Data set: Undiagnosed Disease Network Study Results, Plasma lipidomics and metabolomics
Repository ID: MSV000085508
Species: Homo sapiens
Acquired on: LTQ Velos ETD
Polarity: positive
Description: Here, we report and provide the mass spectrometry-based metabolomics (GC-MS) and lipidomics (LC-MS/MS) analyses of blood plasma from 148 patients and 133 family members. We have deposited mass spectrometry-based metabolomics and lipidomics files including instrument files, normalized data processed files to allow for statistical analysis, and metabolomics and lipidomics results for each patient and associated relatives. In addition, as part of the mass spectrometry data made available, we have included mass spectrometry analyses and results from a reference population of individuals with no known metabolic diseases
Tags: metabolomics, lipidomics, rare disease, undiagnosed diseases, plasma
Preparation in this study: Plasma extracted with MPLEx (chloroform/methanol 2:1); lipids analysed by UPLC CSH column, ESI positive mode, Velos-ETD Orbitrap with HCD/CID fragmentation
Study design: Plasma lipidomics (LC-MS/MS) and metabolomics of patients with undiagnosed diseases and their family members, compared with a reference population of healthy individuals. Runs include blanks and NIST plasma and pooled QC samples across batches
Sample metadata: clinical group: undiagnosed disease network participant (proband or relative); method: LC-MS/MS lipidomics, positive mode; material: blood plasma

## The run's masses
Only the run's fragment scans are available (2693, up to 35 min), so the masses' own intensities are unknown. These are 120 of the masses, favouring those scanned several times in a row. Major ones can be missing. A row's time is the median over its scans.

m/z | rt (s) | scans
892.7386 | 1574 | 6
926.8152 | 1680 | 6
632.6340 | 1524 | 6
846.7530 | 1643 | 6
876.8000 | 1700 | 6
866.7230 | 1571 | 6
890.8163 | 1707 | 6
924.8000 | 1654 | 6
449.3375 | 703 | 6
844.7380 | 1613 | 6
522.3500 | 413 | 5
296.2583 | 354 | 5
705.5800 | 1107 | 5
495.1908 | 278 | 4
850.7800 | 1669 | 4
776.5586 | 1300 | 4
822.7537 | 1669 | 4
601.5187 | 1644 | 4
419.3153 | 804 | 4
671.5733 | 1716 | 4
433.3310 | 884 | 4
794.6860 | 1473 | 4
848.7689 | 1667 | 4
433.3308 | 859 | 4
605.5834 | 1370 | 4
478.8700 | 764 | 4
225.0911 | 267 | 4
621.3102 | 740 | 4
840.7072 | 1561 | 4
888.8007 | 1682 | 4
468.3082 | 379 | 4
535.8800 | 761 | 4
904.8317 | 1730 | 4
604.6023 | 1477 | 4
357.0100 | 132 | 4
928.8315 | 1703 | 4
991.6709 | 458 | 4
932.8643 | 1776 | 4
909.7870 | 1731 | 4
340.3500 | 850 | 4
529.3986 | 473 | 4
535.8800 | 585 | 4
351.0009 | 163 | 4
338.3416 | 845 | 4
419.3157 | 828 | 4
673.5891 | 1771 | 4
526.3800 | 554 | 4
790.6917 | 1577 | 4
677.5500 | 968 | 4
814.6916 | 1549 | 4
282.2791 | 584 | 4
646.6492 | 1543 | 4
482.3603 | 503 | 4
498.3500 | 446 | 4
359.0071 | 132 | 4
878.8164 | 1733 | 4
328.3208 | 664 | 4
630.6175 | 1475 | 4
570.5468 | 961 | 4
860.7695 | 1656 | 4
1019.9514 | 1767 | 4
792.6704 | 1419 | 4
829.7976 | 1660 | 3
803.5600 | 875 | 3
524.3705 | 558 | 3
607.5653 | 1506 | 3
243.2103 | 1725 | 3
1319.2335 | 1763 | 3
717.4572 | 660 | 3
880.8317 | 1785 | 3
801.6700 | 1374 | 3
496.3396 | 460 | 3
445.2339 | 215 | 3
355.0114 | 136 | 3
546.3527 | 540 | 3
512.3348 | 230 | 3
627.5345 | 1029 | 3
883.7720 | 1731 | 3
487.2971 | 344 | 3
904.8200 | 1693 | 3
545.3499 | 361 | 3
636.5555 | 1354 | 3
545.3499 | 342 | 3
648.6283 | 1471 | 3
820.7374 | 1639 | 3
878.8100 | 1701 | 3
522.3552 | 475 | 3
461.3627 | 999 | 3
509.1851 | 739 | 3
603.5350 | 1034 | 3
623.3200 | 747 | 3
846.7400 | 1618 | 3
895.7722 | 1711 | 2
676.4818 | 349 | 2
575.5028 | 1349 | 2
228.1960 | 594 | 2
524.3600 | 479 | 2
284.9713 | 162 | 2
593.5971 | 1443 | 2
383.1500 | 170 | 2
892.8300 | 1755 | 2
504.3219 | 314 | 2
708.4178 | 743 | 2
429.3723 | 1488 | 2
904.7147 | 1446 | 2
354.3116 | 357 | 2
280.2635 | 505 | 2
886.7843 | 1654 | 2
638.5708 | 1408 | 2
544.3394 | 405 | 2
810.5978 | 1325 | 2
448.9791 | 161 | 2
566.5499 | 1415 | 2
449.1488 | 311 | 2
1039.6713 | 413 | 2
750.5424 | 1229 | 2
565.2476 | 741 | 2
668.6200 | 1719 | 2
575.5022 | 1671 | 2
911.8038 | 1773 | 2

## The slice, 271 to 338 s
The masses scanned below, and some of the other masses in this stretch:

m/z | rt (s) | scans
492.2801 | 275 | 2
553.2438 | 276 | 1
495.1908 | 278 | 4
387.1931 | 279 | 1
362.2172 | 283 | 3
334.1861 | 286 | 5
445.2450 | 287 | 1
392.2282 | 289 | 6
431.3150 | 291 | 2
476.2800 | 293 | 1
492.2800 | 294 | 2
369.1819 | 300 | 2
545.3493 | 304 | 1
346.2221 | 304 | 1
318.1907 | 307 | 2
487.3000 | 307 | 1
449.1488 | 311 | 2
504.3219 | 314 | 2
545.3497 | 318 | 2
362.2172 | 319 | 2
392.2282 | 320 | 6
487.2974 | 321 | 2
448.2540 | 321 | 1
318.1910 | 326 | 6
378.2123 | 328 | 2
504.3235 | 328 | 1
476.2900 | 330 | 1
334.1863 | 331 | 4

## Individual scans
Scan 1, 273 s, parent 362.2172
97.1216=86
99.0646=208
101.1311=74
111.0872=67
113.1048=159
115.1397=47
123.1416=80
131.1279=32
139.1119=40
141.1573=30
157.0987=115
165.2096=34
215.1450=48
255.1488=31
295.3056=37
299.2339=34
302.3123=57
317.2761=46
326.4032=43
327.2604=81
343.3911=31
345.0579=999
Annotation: The ion is C17H32NO7+. A better scan would help confirm this.

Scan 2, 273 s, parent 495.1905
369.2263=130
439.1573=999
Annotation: Unassigned.

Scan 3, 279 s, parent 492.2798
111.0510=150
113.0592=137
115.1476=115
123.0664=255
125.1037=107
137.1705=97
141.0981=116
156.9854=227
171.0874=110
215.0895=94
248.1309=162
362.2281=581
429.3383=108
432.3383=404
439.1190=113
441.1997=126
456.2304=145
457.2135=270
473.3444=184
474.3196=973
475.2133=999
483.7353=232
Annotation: The ion is C23H42NO10+. A better scan would help confirm this.

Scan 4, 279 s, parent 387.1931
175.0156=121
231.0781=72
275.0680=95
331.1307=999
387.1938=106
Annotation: Mass differences fit C4H8 to 331.1307. Tentative formulas, best first: C19H32O6P+, score 0.44.

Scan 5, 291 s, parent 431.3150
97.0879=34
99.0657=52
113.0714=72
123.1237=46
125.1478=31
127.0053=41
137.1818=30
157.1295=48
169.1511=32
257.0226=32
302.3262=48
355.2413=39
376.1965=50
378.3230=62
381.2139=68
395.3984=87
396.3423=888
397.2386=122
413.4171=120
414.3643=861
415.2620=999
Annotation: Tentative composition C27H43O4+. A better scan would help confirm this. Much of the strong signal is not assigned to this ion.

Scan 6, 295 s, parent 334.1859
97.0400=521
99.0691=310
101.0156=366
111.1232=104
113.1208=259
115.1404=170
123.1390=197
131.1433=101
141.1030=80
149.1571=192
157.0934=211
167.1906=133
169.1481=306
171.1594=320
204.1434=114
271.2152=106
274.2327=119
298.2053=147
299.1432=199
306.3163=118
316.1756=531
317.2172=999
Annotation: Mass differences fit H2O to 316.1756. The ion is C15H28NO7+. A better scan would help confirm this.

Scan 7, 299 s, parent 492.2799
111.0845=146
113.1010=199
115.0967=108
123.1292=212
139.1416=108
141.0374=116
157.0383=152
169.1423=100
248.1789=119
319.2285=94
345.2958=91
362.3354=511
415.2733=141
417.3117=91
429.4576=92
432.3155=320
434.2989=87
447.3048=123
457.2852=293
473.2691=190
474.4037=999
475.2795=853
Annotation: The ion is C23H42NO10+. A better scan would help confirm this.

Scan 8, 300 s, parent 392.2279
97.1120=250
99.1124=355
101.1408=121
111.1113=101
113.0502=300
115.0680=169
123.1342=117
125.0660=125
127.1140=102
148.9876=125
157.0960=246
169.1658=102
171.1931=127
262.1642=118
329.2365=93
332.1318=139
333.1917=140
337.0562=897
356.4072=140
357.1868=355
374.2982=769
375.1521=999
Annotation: Tentative composition C18H34NO8+. A better scan would help confirm this.

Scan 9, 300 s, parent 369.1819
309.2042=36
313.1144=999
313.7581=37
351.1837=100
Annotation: Tentative composition C21H25N2O4+. A better scan would help confirm this. Much of the strong signal is not assigned to this ion.

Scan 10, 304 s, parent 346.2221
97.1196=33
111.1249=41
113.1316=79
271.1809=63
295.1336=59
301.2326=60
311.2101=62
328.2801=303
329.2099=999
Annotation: The ion is C17H32NO6+. A better scan would help confirm this. Much of the strong signal is not assigned to this ion.

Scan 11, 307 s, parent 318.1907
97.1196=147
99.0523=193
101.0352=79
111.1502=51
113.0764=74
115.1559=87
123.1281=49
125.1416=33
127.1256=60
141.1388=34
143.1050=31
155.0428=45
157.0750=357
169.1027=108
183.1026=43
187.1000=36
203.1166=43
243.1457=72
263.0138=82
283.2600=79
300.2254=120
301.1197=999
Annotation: The ion is C15H28NO6+. A better scan would help confirm this. Much of the strong signal is not assigned to this ion.

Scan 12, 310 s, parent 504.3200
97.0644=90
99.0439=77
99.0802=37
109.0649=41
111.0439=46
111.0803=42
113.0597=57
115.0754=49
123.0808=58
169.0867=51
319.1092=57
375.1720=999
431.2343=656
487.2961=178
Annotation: By mass alone: 123.0808 C8H11O+, 113.0597 C6H9O2+, 99.0439 C5H7O2+.

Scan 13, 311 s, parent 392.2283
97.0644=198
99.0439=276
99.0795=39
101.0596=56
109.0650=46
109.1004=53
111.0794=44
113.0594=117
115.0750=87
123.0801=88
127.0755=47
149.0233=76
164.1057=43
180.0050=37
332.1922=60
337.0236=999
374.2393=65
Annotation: Tentative composition C18H34NO8+. A better scan would help confirm this.

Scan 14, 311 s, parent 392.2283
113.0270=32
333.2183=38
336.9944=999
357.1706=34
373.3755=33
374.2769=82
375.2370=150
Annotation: Tentative composition C18H34NO8+. A better scan would help confirm this. Much of the strong signal is not assigned to this ion.

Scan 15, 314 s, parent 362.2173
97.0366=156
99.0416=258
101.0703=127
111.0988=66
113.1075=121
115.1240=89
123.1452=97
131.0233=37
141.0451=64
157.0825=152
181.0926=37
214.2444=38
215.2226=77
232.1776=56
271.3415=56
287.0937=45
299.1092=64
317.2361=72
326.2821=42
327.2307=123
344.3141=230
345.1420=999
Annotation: The ion is C17H32NO7+. A better scan would help confirm this. Much of the strong signal is not assigned to this ion.

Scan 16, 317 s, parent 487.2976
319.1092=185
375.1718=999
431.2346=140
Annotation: Mass differences fit C4H8 to 431.2346. Tentatively CC(C)(C)c1cc2c(c(C(C)(C)C)c1)OP(=O)(O)Oc1c(cc(C(C)(C)C)cc1C(C)(C)C)C2 (C29H43O4P, [M+H]+). Estimated probability 0.54. Likely class: Organic phosphoric acids and derivatives.
Ranked candidates for C29H43O4P [M+H]+:
  CC(C)(C)c1cc2c(c(C(C)(C)C)c1)OP(=O)(O)Oc1c(cc(C(C)(C)C)cc1C(C)(C)C)C2 0.54
  CC(C)(C)c1ccc2c(C(C)(C)C)c1Cc1c(C(C)(C)C)ccc(c1C(C)(C)C)OP(=O)(O)O2 0.04
  COP1(=O)Oc2c(cc(C(C)(C)C)cc2C(C)(C)C)-c2cc(C(C)(C)C)cc(C(C)(C)C)c2O1 0.04
  CC(C)(C)c1cc2c(c(C(C)(C)C)c1)Cc1c(cc(C(C)(C)C)cc1C(C)(C)C)OP(=O)(O)O2 0.04
  other 0.34

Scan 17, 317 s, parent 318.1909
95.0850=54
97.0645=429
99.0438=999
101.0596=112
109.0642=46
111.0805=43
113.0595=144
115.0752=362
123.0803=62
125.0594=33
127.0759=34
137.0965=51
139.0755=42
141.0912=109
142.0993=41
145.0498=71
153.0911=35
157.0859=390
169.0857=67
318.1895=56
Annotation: Ion C15H28NO6+, likely [M+NH4]+ of C15H24O6; structure open. Estimated probability 0.87.
Ranked candidates for C15H24O6 [M+NH4]+:
  CC=COC1C(C2COC(C)(C)O2)OC2OC(C)(C)OC21 0.11
  other 0.89

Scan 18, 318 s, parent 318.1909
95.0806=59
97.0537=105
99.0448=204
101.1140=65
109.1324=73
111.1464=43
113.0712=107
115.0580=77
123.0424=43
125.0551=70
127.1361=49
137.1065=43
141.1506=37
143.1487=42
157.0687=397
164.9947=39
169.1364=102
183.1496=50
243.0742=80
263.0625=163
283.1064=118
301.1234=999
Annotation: The ion is C15H28NO6+. A better scan would help confirm this. Much of the strong signal is not assigned to this ion.

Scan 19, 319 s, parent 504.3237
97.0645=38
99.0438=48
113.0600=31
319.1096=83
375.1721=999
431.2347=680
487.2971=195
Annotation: Mass differences fit NH3 to 487.2971. Tentative composition C29H47NO4P+. Estimated probability 0.59.
Ranked candidates for C29H43O4P [M+NH4]+:
  CC(C)(C)c1cc2c(c(C(C)(C)C)c1)OP(=O)(O)Oc1c(cc(C(C)(C)C)cc1C(C)(C)C)C2 0.47
  other 0.53

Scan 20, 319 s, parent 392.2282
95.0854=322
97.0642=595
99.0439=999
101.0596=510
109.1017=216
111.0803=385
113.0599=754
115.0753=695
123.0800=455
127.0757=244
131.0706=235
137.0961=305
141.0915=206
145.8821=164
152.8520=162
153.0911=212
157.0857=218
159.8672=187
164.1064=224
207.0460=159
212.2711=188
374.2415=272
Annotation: By mass alone: 115.0753 C6H11O2+, 113.0599 C6H9O2+, 111.0803 C7H11O+, 101.0596 C5H9O2+, 99.0439 C5H7O2+. Tentative formulas, best first: C18H34NO8+, score 0.56. Top candidate: [M+NH4]+ of C18H30O8.

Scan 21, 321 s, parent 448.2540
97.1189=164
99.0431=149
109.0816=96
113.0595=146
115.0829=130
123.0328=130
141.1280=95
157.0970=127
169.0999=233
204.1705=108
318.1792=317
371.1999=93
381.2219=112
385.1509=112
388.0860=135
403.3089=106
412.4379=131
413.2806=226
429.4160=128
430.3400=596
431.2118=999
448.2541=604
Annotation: By mass alone: 157.0970 C7H13N2O2+, 141.1280 C9H17O+, 113.0595 C6H9O2+.

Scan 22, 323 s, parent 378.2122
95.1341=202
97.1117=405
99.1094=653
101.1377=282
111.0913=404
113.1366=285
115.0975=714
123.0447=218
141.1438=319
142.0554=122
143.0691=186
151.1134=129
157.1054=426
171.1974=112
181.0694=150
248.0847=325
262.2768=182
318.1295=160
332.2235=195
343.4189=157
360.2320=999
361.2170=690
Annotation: By mass alone: 115.0975 C4H11N4+, 111.0913 C6H11N2+.

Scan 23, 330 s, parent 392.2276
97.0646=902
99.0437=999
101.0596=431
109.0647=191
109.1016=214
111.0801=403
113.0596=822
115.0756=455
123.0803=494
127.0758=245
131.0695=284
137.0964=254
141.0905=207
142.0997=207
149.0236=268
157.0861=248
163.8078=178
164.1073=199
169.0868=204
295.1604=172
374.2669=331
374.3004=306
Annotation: Tentative composition C18H34NO8+. Estimated probability 0.64.

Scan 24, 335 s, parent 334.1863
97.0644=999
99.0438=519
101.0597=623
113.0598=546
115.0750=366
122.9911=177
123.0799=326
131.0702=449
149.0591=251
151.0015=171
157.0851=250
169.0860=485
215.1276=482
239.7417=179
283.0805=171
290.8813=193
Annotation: Ion C15H28NO7+, likely [M+NH4]+ of C15H24O7; structure open. A better scan would help confirm this. Estimated probability 0.75.

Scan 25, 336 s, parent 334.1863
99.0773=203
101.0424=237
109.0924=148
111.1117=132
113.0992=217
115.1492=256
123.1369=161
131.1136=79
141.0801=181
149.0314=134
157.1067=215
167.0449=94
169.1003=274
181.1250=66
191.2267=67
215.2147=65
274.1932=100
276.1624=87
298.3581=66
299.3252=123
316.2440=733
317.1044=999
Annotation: Tentative composition C15H28NO7+. A better scan would help confirm this.

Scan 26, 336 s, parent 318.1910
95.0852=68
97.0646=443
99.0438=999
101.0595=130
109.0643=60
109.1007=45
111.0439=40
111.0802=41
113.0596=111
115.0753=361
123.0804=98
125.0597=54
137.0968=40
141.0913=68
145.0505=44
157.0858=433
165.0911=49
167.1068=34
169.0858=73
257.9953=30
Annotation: Ion C15H28NO6+, likely [M+NH4]+ of C15H24O6; structure open. Estimated probability 0.88.
Ranked candidates for C15H24O6 [M+NH4]+:
  CC=COC1C(C2COC(C)(C)O2)OC2OC(C)(C)OC21 0.11
  other 0.89

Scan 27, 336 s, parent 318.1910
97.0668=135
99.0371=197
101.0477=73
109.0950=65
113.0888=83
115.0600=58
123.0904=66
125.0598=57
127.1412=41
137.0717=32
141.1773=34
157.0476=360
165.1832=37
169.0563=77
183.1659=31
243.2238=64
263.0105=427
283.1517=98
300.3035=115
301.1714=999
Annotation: The ion is C15H28NO6+. A better scan would help confirm this. Much of the strong signal is not assigned to this ion.

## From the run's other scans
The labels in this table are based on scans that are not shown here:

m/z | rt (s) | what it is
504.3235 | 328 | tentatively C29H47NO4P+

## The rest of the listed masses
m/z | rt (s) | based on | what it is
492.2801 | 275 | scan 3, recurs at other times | probably C23H42NO10+ (perhaps background, or a peak's tail)
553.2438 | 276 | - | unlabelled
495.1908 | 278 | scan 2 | unlabelled
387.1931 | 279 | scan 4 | unlabelled
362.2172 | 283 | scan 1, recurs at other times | probably C17H32NO7+ (perhaps background, or a peak's tail)
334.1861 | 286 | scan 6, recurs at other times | probably C15H28NO7+ (perhaps background, or a peak's tail)
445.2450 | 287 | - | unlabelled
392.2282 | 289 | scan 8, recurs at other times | tentatively C18H34NO8+ (perhaps background, or a peak's tail)
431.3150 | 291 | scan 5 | tentatively C27H43O4+ (the spectrum may be mixed)
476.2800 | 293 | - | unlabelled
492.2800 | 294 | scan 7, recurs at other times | probably C23H42NO10+ (perhaps background, or a peak's tail)
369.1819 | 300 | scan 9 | tentatively C21H25N2O4+ (the spectrum may be mixed)
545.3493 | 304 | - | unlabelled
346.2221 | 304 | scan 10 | probably C17H32NO6+ (the spectrum may be mixed)
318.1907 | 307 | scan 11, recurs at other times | probably C15H28NO6+ (the spectrum may be mixed) (perhaps background, or a peak's tail)
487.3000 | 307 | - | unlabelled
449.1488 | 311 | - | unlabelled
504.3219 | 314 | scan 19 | tentatively C29H47NO4P+
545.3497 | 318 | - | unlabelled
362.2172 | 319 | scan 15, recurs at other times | probably C17H32NO7+ (the spectrum may be mixed) (perhaps background, or a peak's tail)
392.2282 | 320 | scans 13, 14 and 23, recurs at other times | tentatively C18H34NO8+ (perhaps background, or a peak's tail)
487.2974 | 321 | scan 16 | tentatively CC(C)(C)c1cc2c(c(C(C)(C)C)c1)OP(=O)(O)Oc1c(cc(C(C)(C)C)cc1C(C)(C)C)C2, C29H43O4P [M+H]+, usually a lab contaminant
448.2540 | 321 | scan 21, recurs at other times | unlabelled (perhaps background, or a peak's tail)
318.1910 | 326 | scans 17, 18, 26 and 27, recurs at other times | probably C15H24O6 [M+NH4]+ (perhaps background, or a peak's tail)
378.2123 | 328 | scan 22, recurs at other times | unlabelled (perhaps background, or a peak's tail)
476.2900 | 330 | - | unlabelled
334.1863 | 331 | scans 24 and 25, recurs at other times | probably C15H24O7 [M+NH4]+ (perhaps background, or a peak's tail)